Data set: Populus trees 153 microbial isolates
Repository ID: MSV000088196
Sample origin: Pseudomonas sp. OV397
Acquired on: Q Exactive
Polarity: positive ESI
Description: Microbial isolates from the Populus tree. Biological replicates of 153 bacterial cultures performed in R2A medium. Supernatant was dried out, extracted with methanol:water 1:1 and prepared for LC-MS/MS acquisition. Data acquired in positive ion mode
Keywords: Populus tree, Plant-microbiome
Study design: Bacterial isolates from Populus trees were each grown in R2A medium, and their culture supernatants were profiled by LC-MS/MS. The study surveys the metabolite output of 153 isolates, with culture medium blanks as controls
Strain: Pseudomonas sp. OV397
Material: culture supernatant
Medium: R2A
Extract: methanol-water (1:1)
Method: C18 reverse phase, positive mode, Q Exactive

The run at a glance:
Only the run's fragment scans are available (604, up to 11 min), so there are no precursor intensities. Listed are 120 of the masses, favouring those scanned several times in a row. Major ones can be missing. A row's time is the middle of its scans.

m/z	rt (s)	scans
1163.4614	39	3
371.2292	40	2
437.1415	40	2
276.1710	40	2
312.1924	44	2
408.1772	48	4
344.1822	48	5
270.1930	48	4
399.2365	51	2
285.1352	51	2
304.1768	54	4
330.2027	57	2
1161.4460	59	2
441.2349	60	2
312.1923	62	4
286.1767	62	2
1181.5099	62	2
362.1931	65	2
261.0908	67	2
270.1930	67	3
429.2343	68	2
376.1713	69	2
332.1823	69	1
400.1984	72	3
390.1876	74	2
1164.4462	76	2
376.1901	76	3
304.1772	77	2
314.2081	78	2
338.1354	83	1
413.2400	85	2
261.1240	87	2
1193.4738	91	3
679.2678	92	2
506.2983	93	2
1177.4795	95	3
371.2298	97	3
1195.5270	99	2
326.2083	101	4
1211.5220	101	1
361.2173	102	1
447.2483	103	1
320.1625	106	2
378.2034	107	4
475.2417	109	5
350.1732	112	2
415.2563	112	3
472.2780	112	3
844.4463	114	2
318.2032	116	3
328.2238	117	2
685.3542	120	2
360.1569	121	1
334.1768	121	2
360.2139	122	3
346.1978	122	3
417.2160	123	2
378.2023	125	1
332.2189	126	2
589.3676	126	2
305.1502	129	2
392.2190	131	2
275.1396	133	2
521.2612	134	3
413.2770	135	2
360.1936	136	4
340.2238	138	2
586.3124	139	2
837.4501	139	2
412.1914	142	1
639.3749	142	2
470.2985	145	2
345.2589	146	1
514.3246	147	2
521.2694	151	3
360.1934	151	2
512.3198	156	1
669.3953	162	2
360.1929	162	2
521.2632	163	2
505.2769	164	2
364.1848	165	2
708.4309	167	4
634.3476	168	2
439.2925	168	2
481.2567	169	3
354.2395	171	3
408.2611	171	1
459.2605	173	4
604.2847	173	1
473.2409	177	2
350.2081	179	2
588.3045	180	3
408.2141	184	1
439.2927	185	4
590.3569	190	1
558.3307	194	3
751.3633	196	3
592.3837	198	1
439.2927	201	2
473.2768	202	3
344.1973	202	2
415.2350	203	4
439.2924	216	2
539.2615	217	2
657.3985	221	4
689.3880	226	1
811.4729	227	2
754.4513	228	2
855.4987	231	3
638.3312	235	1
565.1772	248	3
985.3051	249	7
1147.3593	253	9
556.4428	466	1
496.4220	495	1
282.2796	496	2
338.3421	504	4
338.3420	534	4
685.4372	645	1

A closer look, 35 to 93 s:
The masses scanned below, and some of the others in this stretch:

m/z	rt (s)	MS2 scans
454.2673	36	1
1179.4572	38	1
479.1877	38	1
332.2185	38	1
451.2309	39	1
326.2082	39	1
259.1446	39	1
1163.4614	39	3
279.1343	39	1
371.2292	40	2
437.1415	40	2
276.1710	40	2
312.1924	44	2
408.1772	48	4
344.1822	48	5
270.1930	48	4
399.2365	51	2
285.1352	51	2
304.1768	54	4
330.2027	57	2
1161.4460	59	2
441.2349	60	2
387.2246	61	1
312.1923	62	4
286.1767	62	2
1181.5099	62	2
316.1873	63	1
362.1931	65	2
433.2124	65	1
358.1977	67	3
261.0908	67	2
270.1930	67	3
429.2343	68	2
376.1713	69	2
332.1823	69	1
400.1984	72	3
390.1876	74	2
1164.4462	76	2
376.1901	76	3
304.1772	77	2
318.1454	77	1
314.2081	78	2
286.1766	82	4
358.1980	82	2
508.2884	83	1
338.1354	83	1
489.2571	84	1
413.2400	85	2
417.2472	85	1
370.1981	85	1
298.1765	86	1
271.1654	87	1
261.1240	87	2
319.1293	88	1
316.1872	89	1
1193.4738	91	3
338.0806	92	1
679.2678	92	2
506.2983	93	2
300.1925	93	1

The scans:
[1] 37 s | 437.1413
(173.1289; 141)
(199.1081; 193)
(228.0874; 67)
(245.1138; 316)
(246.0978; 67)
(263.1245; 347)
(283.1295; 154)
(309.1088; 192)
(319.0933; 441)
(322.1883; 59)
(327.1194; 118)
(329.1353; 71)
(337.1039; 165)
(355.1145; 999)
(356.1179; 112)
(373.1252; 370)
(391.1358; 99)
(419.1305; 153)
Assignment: C16H25N2O12+; most likely C16H24N2O12 as [M+H]+. No structure assigned.
Peaks: 419.1305 C16H23N2O11+ (loss of H2O) | 391.1358 C15H23N2O10+ (loss of CH2O2) | 373.1252 C15H21N2O9+ (loss of CH2O2 + H2O) | 355.1145 C15H19N2O8+ | 337.1039 C15H17N2O7+ | 329.1353 C14H21N2O7+ | 327.1194 C14H19N2O7+ | 319.0933 C15H15N2O6+ | 309.1088 C14H17N2O6+ | 283.1295 C13H19N2O5+ | 263.1245 C10H19N2O6+ | 246.0978 C10H16NO6+ | 245.1138 C10H17N2O5+ | 228.0874 C10H14NO5+ | 199.1081 C9H15N2O3+ | 173.1289 C8H17N2O2+
Chance of each structure for C16H24N2O12 [M+H]+: Rhizoferrin, O=C(O)CC(O)(CC(=O)NCCCCNC(=O)CC(O)(CC(=O)O)C(=O)O)C(=O)O 0.27 | O=C(CC(O)C(C(=O)O)C(=O)O)NCCCCNC(=O)CC(O)C(C(=O)O)C(=O)O 0.08 | something else 0.65

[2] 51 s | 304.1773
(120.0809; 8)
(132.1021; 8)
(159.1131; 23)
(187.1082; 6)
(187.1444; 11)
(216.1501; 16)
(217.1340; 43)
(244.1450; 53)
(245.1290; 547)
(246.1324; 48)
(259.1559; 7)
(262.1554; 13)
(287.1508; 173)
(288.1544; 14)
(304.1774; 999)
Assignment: [M+H]+ of C15H21N5O2; probably N=C(N)NCCCC1NC(=O)C(Cc2ccccc2)NC1=O or a near isomer.
Peaks: 304.1774 C15H22N5O2+ (precursor) | 287.1508 C15H19N4O2+ (loss of NH3) | 245.1290 C14H17N2O2+ (loss of CH5N3) | 244.1450 C14H18N3O+ (loss of CH4N2O) | 217.1340 C13H17N2O+ (loss of C2H5N3O) | 159.1131 C7H15N2O2+

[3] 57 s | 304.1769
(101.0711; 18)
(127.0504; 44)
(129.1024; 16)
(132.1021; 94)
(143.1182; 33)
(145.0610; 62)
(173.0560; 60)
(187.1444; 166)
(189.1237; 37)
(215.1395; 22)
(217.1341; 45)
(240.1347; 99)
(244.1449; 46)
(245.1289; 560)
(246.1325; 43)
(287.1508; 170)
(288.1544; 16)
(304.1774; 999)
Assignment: [M+H]+ of C15H21N5O2; a weak lead is N=C(N)NCCCC1NC(=O)C(Cc2ccccc2)NC1=O or something close to it. Class: Carboxylic acids and derivatives.
Peaks: 304.1774 C15H22N5O2+ (precursor) | 287.1508 C15H19N4O2+ (loss of NH3) | 245.1289 C14H17N2O2+ (loss of CH5N3) | 244.1449 C14H18N3O+ (loss of CH4N2O) | 217.1341 C13H17N2O+ (loss of C2H5N3O) | 187.1444 C9H19N2O2+ | 143.1182 C7H15N2O+ | 132.1021 C6H14NO2+ | 127.0504 C5H7N2O2+

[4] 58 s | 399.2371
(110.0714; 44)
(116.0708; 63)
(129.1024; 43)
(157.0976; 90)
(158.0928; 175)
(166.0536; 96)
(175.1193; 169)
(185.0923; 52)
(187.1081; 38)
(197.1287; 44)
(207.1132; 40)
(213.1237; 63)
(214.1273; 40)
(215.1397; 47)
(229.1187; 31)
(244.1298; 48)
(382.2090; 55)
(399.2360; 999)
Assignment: C17H31N6O5+; most likely C17H30N6O5 as [M+H]+. No structure assigned. This scan alone may not settle the call.
Peaks: 399.2360 C17H31N6O5+ (precursor) | 382.2090 C17H28N5O5+ (loss of NH3) | 244.1298 C10H18N3O4+ | 229.1187 C10H17N2O4+ | 215.1397 C10H19N2O3+ | 213.1237 C10H17N2O3+ | 207.1132 C11H15N2O2+ | 197.1287 C10H17N2O2+ | 187.1081 C8H15N2O3+ | 185.0923 C8H13N2O3+ | 175.1193 C6H15N4O2+ | 166.0536 C11H6N2+• | 158.0928 C6H12N3O2+ | 157.0976 C7H13N2O2+ | 116.0708 C5H10NO2+ | 110.0714 C5H8N3+

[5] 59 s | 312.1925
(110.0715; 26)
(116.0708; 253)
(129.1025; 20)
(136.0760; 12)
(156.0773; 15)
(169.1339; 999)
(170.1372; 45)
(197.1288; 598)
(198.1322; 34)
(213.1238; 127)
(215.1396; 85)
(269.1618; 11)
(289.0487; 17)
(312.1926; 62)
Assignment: [M+H]+ of C15H25N3O4; a weak lead is Pro-Val-Pro, CC(C)C(NC(=O)C1CCCN1)C(=O)N1CCCC1C(=O)O or something close to it.
Peaks: 312.1926 C15H26N3O4+ (precursor) | 215.1396 C10H19N2O3+ (loss of C5H7NO) | 213.1238 C10H17N2O3+ (loss of C5H9NO) | 197.1288 C10H17N2O2+ | 169.1339 C9H17N2O+ | 116.0708 C5H10NO2+
Chance of each structure for C15H25N3O4 [M+H]+: Pro-Val-Pro, CC(C)C(NC(=O)C1CCCN1)C(=O)N1CCCC1C(=O)O 0.42 | Val-pro-pro, CC(C)C(N)C(=O)N1CCCC1C(=O)N1CCCC1C(=O)O 0.11 | something else 0.47

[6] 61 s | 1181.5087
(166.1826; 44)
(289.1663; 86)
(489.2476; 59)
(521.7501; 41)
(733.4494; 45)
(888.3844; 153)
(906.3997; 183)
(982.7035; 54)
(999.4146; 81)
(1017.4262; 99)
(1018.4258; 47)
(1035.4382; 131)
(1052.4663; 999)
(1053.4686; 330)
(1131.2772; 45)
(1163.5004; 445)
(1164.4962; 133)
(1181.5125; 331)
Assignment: Losses from the precursor: H2O to 1163.5004, C5H7NO3 to 1052.4663. No confident formula. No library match.

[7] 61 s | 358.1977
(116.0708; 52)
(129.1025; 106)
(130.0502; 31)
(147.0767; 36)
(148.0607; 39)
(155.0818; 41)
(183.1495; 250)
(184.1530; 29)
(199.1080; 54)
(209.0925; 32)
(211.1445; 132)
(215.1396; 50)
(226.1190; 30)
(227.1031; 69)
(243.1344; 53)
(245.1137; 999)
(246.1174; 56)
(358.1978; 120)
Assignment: [M+H]+ of C16H27N3O6; a weak lead is Ile-Pro-Glu, CCC(C)C(N)C(=O)N1CCCC1C(=O)NC(CCC(=O)O)C(=O)O or something close to it.
Peaks: 358.1978 C16H28N3O6+ (precursor) | 245.1137 C10H17N2O5+ | 243.1344 C11H19N2O4+ | 227.1031 C10H15N2O4+ | 215.1396 C10H19N2O3+ | 211.1445 C11H19N2O2+ | 199.1080 C9H15N2O3+ | 183.1495 C10H19N2O+ | 155.0818 C7H11N2O2+ | 116.0708 C5H10NO2+
Chance of each structure for C16H27N3O6 [M+H]+: Ile-Pro-Glu, CCC(C)C(N)C(=O)N1CCCC1C(=O)NC(CCC(=O)O)C(=O)O 0.16 | Leu-Pro-Glu, CC(C)CC(N)C(=O)N1CCCC1C(=O)NC(CCC(=O)O)C(=O)O 0.10 | something else 0.74

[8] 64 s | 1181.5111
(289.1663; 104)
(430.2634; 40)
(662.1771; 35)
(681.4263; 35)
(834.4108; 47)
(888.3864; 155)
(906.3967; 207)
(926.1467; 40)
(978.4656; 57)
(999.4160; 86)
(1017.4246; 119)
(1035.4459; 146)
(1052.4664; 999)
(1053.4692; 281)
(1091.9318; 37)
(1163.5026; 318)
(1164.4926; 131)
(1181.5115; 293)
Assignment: Losses from the precursor: H2O to 1163.5026, C5H7NO3 to 1052.4664. No confident formula. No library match.

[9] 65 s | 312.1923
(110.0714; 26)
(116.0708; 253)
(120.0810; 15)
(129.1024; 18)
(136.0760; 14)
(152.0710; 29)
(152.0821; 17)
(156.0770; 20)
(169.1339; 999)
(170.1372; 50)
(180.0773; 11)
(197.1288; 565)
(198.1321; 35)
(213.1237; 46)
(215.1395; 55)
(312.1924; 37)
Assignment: [M+H]+ of C15H25N3O4; a weak lead is Pro-Val-Pro, CC(C)C(NC(=O)C1CCCN1)C(=O)N1CCCC1C(=O)O or something close to it.
Peaks: 312.1924 C15H26N3O4+ (precursor) | 215.1395 C10H19N2O3+ (loss of C5H7NO) | 213.1237 C10H17N2O3+ (loss of C5H9NO) | 197.1288 C10H17N2O2+ | 169.1339 C9H17N2O+ | 116.0708 C5H10NO2+
Chance of each structure for C15H25N3O4 [M+H]+: Pro-Val-Pro, CC(C)C(NC(=O)C1CCCN1)C(=O)N1CCCC1C(=O)O 0.42 | Val-pro-pro, CC(C)C(N)C(=O)N1CCCC1C(=O)N1CCCC1C(=O)O 0.11 | something else 0.47

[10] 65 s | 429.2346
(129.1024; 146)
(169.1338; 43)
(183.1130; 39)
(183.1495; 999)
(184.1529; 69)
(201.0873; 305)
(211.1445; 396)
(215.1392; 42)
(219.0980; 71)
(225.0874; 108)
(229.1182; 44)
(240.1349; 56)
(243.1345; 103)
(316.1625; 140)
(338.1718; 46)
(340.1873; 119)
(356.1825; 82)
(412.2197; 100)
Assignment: C19H33N4O7+; most likely C19H32N4O7 as [M+H]+. No structure assigned.
Peaks: 356.1825 C16H26N3O6+ (loss of C3H7NO) | 340.1873 C16H26N3O5+ (loss of C3H7NO2) | 338.1718 C16H24N3O5+ (loss of C3H9NO2) | 316.1625 C14H24N2O6+• | 243.1345 C11H19N2O4+ | 240.1349 C11H18N3O3+ | 229.1182 C10H17N2O4+ | 225.0874 C10H13N2O4+ | 219.0980 C8H15N2O5+ | 215.1392 C10H19N2O3+ | 211.1445 C11H19N2O2+ | 201.0873 C8H13N2O4+ | 183.1495 C10H19N2O+ | 169.1338 C9H17N2O+

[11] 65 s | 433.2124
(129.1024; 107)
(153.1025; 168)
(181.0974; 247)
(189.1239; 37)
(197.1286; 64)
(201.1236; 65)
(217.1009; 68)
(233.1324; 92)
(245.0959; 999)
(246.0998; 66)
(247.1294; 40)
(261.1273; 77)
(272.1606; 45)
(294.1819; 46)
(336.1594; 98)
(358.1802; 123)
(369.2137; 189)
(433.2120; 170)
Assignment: C18H33N4O6S+; most likely C18H32N4O6S as [M+H]+. No structure assigned.
Peaks: 433.2120 C18H33N4O6S+ (precursor) | 369.2137 C17H29N4O5+ (loss of CH4OS) | 358.1802 C16H28N3O4S+ (loss of C2H5NO2) | 336.1594 C13H26N3O5S+ (loss of C5H7NO) | 294.1819 C15H24N3O3+ | 272.1606 C12H22N3O4+ | 261.1273 C11H21N2O3S+ | 247.1294 C10H19N2O5+ | 245.0959 C10H17N2O3S+ | 201.1236 C9H17N2O3+ | 197.1286 C10H17N2O2+ | 181.0974 C9H13N2O2+ | 153.1025 C8H13N2O+

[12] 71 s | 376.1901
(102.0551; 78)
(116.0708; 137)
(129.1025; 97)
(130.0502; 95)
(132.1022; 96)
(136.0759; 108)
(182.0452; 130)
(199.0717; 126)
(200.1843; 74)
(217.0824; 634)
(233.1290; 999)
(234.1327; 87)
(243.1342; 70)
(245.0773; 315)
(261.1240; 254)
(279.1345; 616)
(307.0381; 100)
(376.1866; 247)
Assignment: Fragments with one fitting formula: 136.0759 C8H10NO+, 132.1022 C6H14NO2+, 130.0502 C5H8NO3+, 116.0708 C5H10NO2+, 102.0551 C4H8NO2+. Candidate ion formulas, none certain: C16H30N3O5S+, score 0.09. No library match.

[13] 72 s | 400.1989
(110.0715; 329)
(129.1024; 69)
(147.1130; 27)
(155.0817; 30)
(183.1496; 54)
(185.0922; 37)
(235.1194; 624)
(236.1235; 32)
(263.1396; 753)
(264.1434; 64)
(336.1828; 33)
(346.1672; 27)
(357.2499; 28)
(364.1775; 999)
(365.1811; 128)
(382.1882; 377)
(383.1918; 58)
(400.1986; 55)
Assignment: [M+H]+ of C20H25N5O4; a weak lead is NC(Cc1cnc[nH]1)C(=O)N1CCCC1C(=O)NC(Cc1ccccc1)C(=O)O or something close to it. Class: Polypeptides.
Peaks: 400.1986 C20H26N5O4+ (precursor) | 382.1882 C20H24N5O3+ (loss of H2O) | 364.1775 C20H22N5O2+ (loss of 2 H2O) | 263.1396 C14H19N2O3+ | 235.1194 C11H15N4O2+ | 183.1496 C10H19N2O+ | 110.0715 C5H8N3+

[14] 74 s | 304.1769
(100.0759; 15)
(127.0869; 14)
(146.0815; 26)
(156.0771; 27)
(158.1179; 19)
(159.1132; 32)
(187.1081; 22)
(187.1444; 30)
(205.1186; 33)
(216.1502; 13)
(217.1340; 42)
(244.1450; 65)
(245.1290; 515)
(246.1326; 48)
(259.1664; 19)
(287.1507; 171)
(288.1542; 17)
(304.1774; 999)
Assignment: [M+H]+ of C15H21N5O2; a weak lead is N=C(N)NCCCC1NC(=O)C(Cc2ccccc2)NC1=O or something close to it. Class: Carboxylic acids and derivatives.
Peaks: 304.1774 C15H22N5O2+ (precursor) | 287.1507 C15H19N4O2+ (loss of NH3) | 245.1290 C14H17N2O2+ (loss of CH5N3) | 244.1450 C14H18N3O+ (loss of CH4N2O) | 217.1340 C13H17N2O+ (loss of C2H5N3O) | 187.1444 C9H19N2O2+ | 159.1132 C7H15N2O2+ | 156.0771 C6H10N3O2+

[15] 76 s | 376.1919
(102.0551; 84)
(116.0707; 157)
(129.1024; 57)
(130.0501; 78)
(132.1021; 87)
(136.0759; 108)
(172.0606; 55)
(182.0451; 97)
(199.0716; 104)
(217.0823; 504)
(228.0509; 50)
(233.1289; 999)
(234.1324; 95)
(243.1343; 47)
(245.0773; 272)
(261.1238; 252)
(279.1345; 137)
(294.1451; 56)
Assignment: Fragments with one fitting formula: 172.0606 C7H10NO4+, 136.0759 C8H10NO+, 132.1021 C6H14NO2+, 130.0501 C5H8NO3+, 116.0707 C5H10NO2+, 102.0551 C4H8NO2+. No confident formula. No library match.

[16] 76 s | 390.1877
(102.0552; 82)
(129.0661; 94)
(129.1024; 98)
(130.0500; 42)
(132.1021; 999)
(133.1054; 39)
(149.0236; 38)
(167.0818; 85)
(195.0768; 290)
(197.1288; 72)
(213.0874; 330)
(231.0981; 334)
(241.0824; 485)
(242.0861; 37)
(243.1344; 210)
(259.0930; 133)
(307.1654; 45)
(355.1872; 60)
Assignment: [M+H]+ of C16H27N3O8; a weak lead is Glu-Ile-Glu, CCC(C)C(NC(=O)C(N)CCC(=O)O)C(=O)NC(CCC(=O)O)C(=O)O or something close to it.
Peaks: 259.0930 C10H15N2O6+ | 243.1344 C11H19N2O4+ | 241.0824 C10H13N2O5+ | 231.0981 C9H15N2O5+ | 213.0874 C9H13N2O4+ | 197.1288 C10H17N2O2+ | 195.0768 C9H11N2O3+ | 167.0818 C8H11N2O2+ | 132.1021 C6H14NO2+ | 130.0500 C5H8NO3+ | 129.0661 C5H9N2O2+ | 102.0552 C4H8NO2+

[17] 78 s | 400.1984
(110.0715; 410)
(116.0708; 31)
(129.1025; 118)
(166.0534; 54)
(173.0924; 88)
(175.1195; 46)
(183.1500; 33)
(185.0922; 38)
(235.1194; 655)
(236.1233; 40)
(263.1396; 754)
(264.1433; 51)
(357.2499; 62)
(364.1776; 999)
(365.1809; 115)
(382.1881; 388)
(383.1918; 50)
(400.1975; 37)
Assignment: [M+H]+ of C20H25N5O4; a weak lead is NC(Cc1cnc[nH]1)C(=O)N1CCCC1C(=O)NC(Cc1ccccc1)C(=O)O or something close to it.
Peaks: 400.1975 C20H26N5O4+ (precursor) | 382.1881 C20H24N5O3+ (loss of H2O) | 364.1776 C20H22N5O2+ (loss of 2 H2O) | 263.1396 C14H19N2O3+ | 235.1194 C11H15N4O2+ | 175.1195 C6H15N4O2+ | 173.0924 C7H13N2O3+ | 110.0715 C5H8N3+

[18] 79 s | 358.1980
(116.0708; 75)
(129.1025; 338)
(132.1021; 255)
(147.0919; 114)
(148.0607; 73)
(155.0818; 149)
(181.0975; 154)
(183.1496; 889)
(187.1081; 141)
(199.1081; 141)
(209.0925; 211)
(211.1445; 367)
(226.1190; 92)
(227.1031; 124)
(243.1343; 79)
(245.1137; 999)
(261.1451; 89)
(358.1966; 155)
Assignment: [M+H]+ of C16H27N3O6; a weak lead is Ile-Pro-Glu, CCC(C)C(N)C(=O)N1CCCC1C(=O)NC(CCC(=O)O)C(=O)O or something close to it.
Peaks: 358.1966 C16H28N3O6+ (precursor) | 261.1451 C11H21N2O5+ (loss of C5H7NO) | 245.1137 C10H17N2O5+ | 243.1343 C11H19N2O4+ | 227.1031 C10H15N2O4+ | 226.1190 C10H16N3O3+ | 211.1445 C11H19N2O2+ | 209.0925 C10H13N2O3+ | 199.1081 C9H15N2O3+ | 187.1081 C8H15N2O3+ | 183.1496 C10H19N2O+ | 181.0975 C9H13N2O2+ | 155.0818 C7H11N2O2+ | 148.0607 C5H10NO4+ | 147.0919 C9H11N2+ | 132.1021 C6H14NO2+ | 116.0708 C5H10NO2+
Chance of each structure for C16H27N3O6 [M+H]+: Ile-Pro-Glu, CCC(C)C(N)C(=O)N1CCCC1C(=O)NC(CCC(=O)O)C(=O)O 0.15 | Leu-Pro-Glu, CC(C)CC(N)C(=O)N1CCCC1C(=O)NC(CCC(=O)O)C(=O)O 0.10 | something else 0.75

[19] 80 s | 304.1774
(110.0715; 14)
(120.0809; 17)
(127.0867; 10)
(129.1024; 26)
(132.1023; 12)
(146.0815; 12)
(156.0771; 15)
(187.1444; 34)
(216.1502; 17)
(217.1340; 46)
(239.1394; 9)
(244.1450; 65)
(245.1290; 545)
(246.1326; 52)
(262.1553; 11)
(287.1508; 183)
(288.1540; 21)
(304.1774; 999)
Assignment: [M+H]+ of C15H21N5O2; a weak lead is N=C(N)NCCCC1NC(=O)C(Cc2ccccc2)NC1=O or something close to it.
Peaks: 304.1774 C15H22N5O2+ (precursor) | 287.1508 C15H19N4O2+ (loss of NH3) | 245.1290 C14H17N2O2+ (loss of CH5N3) | 244.1450 C14H18N3O+ (loss of CH4N2O) | 217.1340 C13H17N2O+ (loss of C2H5N3O) | 187.1444 C9H19N2O2+

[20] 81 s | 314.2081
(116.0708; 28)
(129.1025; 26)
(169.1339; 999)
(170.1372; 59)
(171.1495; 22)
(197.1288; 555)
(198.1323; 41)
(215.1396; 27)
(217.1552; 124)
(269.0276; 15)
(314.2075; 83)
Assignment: [M+H]+ of C15H27N3O4; probably Pro-Val-Val, CC(C)C(NC(=O)C(NC(=O)C1CCCN1)C(C)C)C(=O)O or a near isomer.
Peaks: 314.2075 C15H28N3O4+ (precursor) | 217.1552 C10H21N2O3+ (loss of C5H7NO) | 197.1288 C10H17N2O2+ | 169.1339 C9H17N2O+

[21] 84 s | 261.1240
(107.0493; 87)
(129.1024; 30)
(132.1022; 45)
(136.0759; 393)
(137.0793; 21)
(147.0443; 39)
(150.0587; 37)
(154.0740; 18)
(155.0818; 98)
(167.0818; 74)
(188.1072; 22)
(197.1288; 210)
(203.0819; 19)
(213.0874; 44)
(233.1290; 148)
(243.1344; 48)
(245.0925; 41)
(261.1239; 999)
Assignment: [M+H]+ of C14H16N2O3: cyclo(tyrosyl-prolyl), O=C1NC(Cc2ccc(O)cc2)C(=O)N2CCCC12, or an isomer much like it.
Peaks: 261.1239 C14H17N2O3+ (precursor) | 245.0925 C13H13N2O3+ (loss of CH4) | 233.1290 C13H17N2O2+ (loss of CO) | 203.0819 C11H11N2O2+ (loss of C3H6O) | 188.1072 C12H14NO+ (loss of C2H3NO2) | 167.0818 C8H11N2O2+ (loss of C6H6O) | 155.0818 C7H11N2O2+ | 147.0443 C9H7O2+ | 136.0759 C8H10NO+ | 107.0493 C7H7O+
Chance of each structure for C14H16N2O3 [M+H]+: cyclo(tyrosyl-prolyl), O=C1NC(Cc2ccc(O)cc2)C(=O)N2CCCC12 0.25 | something else 0.75

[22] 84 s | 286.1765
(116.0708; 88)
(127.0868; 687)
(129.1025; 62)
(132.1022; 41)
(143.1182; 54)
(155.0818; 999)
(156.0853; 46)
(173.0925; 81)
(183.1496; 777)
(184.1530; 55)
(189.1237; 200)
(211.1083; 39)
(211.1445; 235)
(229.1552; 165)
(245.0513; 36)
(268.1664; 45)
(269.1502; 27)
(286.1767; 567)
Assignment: C13H24N3O4+; most likely C13H23N3O4 as [M+H]+. No structure assigned.
Peaks: 286.1767 C13H24N3O4+ (precursor) | 268.1664 C13H22N3O3+ (loss of H2O) | 229.1552 C11H21N2O3+ (loss of C2H3NO) | 211.1445 C11H19N2O2+ (loss of C2H5NO2) | 189.1237 C8H17N2O3+ (loss of C5H7NO) | 183.1496 C10H19N2O+ | 173.0925 C7H13N2O3+ | 155.0818 C7H11N2O2+ | 143.1182 C7H15N2O+ | 132.1022 C6H14NO2+ | 127.0868 C6H11N2O+ | 116.0708 C5H10NO2+
Chance of each structure for C13H23N3O4 [M+H]+: Gly-Pro-Ile, CCC(C)C(NC(=O)C1CCCN1C(=O)CN)C(=O)O 0.20 | Gly-Pro-Leu, CC(C)CC(NC(=O)C1CCCN1C(=O)CN)C(=O)O 0.17 | something else 0.63

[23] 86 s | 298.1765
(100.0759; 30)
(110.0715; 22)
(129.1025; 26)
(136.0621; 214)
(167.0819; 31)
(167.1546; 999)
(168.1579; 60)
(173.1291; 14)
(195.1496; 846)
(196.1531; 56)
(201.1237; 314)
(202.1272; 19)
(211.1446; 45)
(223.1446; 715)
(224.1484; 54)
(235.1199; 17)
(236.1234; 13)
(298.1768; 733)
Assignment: Tentative composition C14H24N3O4+.
Peaks: 298.1768 C14H24N3O4+ (precursor) | 223.1446 C12H19N2O2+ (loss of C2H5NO2) | 211.1446 C11H19N2O2+ (loss of C3H5NO2) | 201.1237 C9H17N2O3+ (loss of C5H7NO) | 195.1496 C11H19N2O+ | 167.1546 C10H19N2+

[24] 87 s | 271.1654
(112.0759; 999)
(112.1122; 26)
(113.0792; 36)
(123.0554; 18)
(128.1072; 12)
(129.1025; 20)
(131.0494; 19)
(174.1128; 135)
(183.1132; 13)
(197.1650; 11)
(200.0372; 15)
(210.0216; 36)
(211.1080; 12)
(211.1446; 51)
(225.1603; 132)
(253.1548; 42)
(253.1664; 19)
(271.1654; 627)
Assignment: C13H23N2O4+; most likely C13H22N2O4 as [M+H]+. No structure assigned.
Peaks: 271.1654 C13H23N2O4+ (precursor) | 253.1548 C13H21N2O3+ (loss of H2O) | 225.1603 C12H21N2O2+ (loss of CH2O2) | 211.1446 C11H19N2O2+ (loss of C2H4O2) | 174.1128 C8H16NO3+ (loss of C5H7NO) | 112.0759 C6H10NO+

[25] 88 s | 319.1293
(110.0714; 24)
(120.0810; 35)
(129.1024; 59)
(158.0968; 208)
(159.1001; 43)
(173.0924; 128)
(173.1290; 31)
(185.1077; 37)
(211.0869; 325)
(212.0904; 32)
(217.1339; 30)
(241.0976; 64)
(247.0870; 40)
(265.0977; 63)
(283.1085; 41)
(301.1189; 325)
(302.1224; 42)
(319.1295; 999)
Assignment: Tentative composition C16H19N2O5+.
Peaks: 319.1295 C16H19N2O5+ (precursor) | 301.1189 C16H17N2O4+ (loss of H2O) | 283.1085 C16H15N2O3+ (loss of 2 H2O) | 265.0977 C16H13N2O2+ (loss of 3 H2O) | 247.0870 C16H11N2O+ | 241.0976 C14H13N2O2+ (loss of C2H6O3) | 217.1339 C13H17N2O+ | 211.0869 C13H11N2O+ | 185.1077 C12H13N2+ | 173.0924 C7H13N2O3+ | 158.0968 C11H12N+

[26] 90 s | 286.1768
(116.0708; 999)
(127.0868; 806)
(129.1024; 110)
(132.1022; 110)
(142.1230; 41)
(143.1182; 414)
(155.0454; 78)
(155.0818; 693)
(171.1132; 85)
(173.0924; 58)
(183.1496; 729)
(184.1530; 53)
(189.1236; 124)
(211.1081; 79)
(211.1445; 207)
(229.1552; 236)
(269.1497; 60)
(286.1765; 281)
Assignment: C13H24N3O4+; most likely C13H23N3O4 as [M+H]+. No structure assigned. Class: Polypeptides.
Peaks: 286.1765 C13H24N3O4+ (precursor) | 269.1497 C13H21N2O4+ (loss of NH3) | 229.1552 C11H21N2O3+ (loss of C2H3NO) | 211.1445 C11H19N2O2+ (loss of C2H5NO2) | 211.1081 C10H15N2O3+ (loss of C3H9NO) | 189.1236 C8H17N2O3+ (loss of C5H7NO) | 183.1496 C10H19N2O+ | 173.0924 C7H13N2O3+ | 171.1132 C8H15N2O2+ | 155.0818 C7H11N2O2+ | 155.0454 C6H7N2O3+ | 143.1182 C7H15N2O+ | 142.1230 C8H16NO+ | 132.1022 C6H14NO2+ | 127.0868 C6H11N2O+ | 116.0708 C5H10NO2+
Chance of each structure for C13H23N3O4 [M+H]+: Gly-Pro-Ile, CCC(C)C(NC(=O)C1CCCN1C(=O)CN)C(=O)O 0.20 | Gly-Pro-Leu, CC(C)CC(NC(=O)C1CCCN1C(=O)CN)C(=O)O 0.17 | something else 0.63

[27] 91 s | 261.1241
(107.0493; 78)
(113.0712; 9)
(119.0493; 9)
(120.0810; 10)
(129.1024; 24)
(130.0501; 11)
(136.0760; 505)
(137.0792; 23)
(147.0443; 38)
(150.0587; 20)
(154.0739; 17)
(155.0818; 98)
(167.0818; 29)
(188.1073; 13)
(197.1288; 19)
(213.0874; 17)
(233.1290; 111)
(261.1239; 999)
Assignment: Level 3: C14H16N2O3 | [M+H]+ | cyclo(tyrosyl-prolyl) or isomer | O=C1C(Cc2ccc(O)cc2)N=C(O)C2CCCN12.
Peaks: 261.1239 C14H17N2O3+ (precursor) | 233.1290 C13H17N2O2+ (loss of CO) | 188.1073 C12H14NO+ (loss of C2H3NO2) | 155.0818 C7H11N2O2+ | 147.0443 C9H7O2+ | 136.0760 C8H10NO+ | 119.0493 C8H7O+ | 113.0712 C5H9N2O+ | 107.0493 C7H7O+

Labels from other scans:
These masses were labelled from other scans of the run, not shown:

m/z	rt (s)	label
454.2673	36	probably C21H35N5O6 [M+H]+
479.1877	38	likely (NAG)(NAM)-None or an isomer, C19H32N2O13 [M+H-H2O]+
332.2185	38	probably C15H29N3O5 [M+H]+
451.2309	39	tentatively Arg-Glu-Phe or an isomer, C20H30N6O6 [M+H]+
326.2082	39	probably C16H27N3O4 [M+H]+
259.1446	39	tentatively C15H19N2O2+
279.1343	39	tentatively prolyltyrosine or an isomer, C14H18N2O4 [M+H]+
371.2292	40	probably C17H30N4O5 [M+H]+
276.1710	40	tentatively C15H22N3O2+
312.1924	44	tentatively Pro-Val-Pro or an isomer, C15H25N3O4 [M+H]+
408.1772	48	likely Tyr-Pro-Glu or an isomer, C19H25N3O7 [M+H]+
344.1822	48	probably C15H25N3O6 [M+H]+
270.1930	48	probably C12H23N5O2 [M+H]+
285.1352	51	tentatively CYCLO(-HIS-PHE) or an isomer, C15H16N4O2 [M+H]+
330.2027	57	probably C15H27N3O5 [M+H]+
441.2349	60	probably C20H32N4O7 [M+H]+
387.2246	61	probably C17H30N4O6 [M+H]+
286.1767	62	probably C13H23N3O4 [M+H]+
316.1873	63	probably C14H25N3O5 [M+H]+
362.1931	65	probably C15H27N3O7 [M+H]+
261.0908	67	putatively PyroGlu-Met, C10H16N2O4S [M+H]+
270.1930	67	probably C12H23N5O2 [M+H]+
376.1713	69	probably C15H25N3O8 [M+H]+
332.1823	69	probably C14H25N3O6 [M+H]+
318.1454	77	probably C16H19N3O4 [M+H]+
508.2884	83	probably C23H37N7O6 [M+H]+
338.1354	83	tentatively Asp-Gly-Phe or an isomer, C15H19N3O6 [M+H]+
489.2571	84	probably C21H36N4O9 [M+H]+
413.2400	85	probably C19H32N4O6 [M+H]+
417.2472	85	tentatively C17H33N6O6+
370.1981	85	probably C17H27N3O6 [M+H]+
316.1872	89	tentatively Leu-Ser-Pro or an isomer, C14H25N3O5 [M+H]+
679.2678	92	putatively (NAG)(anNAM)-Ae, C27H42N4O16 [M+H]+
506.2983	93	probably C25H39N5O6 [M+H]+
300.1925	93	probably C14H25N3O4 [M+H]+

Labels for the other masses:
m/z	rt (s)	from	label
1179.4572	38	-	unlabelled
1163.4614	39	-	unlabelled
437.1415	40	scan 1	probably C16H24N2O12 [M+H]+
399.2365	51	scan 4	probably C17H30N6O5 [M+H]+
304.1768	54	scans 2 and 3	likely N=C(N)NCCCC1NC(=O)C(Cc2ccccc2)NC1=O or an isomer, C15H21N5O2 [M+H]+
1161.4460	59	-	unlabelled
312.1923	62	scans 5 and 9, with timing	tentatively Pro-Val-Pro or an isomer, C15H25N3O4 [M+H]+, though it may just be [M+H-H2O]+ of the molecule that gives 330.2027 (C15H27N3O5)
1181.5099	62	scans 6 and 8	unlabelled
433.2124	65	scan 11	probably C18H32N4O6S [M+H]+
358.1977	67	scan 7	tentatively Ile-Pro-Glu or an isomer, C16H27N3O6 [M+H]+
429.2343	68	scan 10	probably C19H32N4O7 [M+H]+
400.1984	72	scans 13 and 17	tentatively NC(Cc1cnc[nH]1)C(=O)N1CCCC1C(=O)NC(Cc1ccccc1)C(=O)O or an isomer, C20H25N5O4 [M+H]+
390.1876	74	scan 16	tentatively Glu-Ile-Glu or an isomer, C16H27N3O8 [M+H]+
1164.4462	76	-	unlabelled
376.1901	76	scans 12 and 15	unlabelled
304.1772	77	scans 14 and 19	tentatively N=C(N)NCCCC1NC(=O)C(Cc2ccccc2)NC1=O or an isomer, C15H21N5O2 [M+H]+
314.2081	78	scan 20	likely Pro-Val-Val or an isomer, C15H27N3O4 [M+H]+
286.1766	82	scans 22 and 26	probably C13H23N3O4 [M+H]+
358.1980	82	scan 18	tentatively Ile-Pro-Glu or an isomer, C16H27N3O6 [M+H]+
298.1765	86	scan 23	tentatively C14H24N3O4+
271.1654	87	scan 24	probably C13H22N2O4 [M+H]+
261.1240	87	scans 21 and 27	cyclo(tyrosyl-prolyl) or an isomer, C14H16N2O3 [M+H]+
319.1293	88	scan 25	tentatively C16H19N2O5+
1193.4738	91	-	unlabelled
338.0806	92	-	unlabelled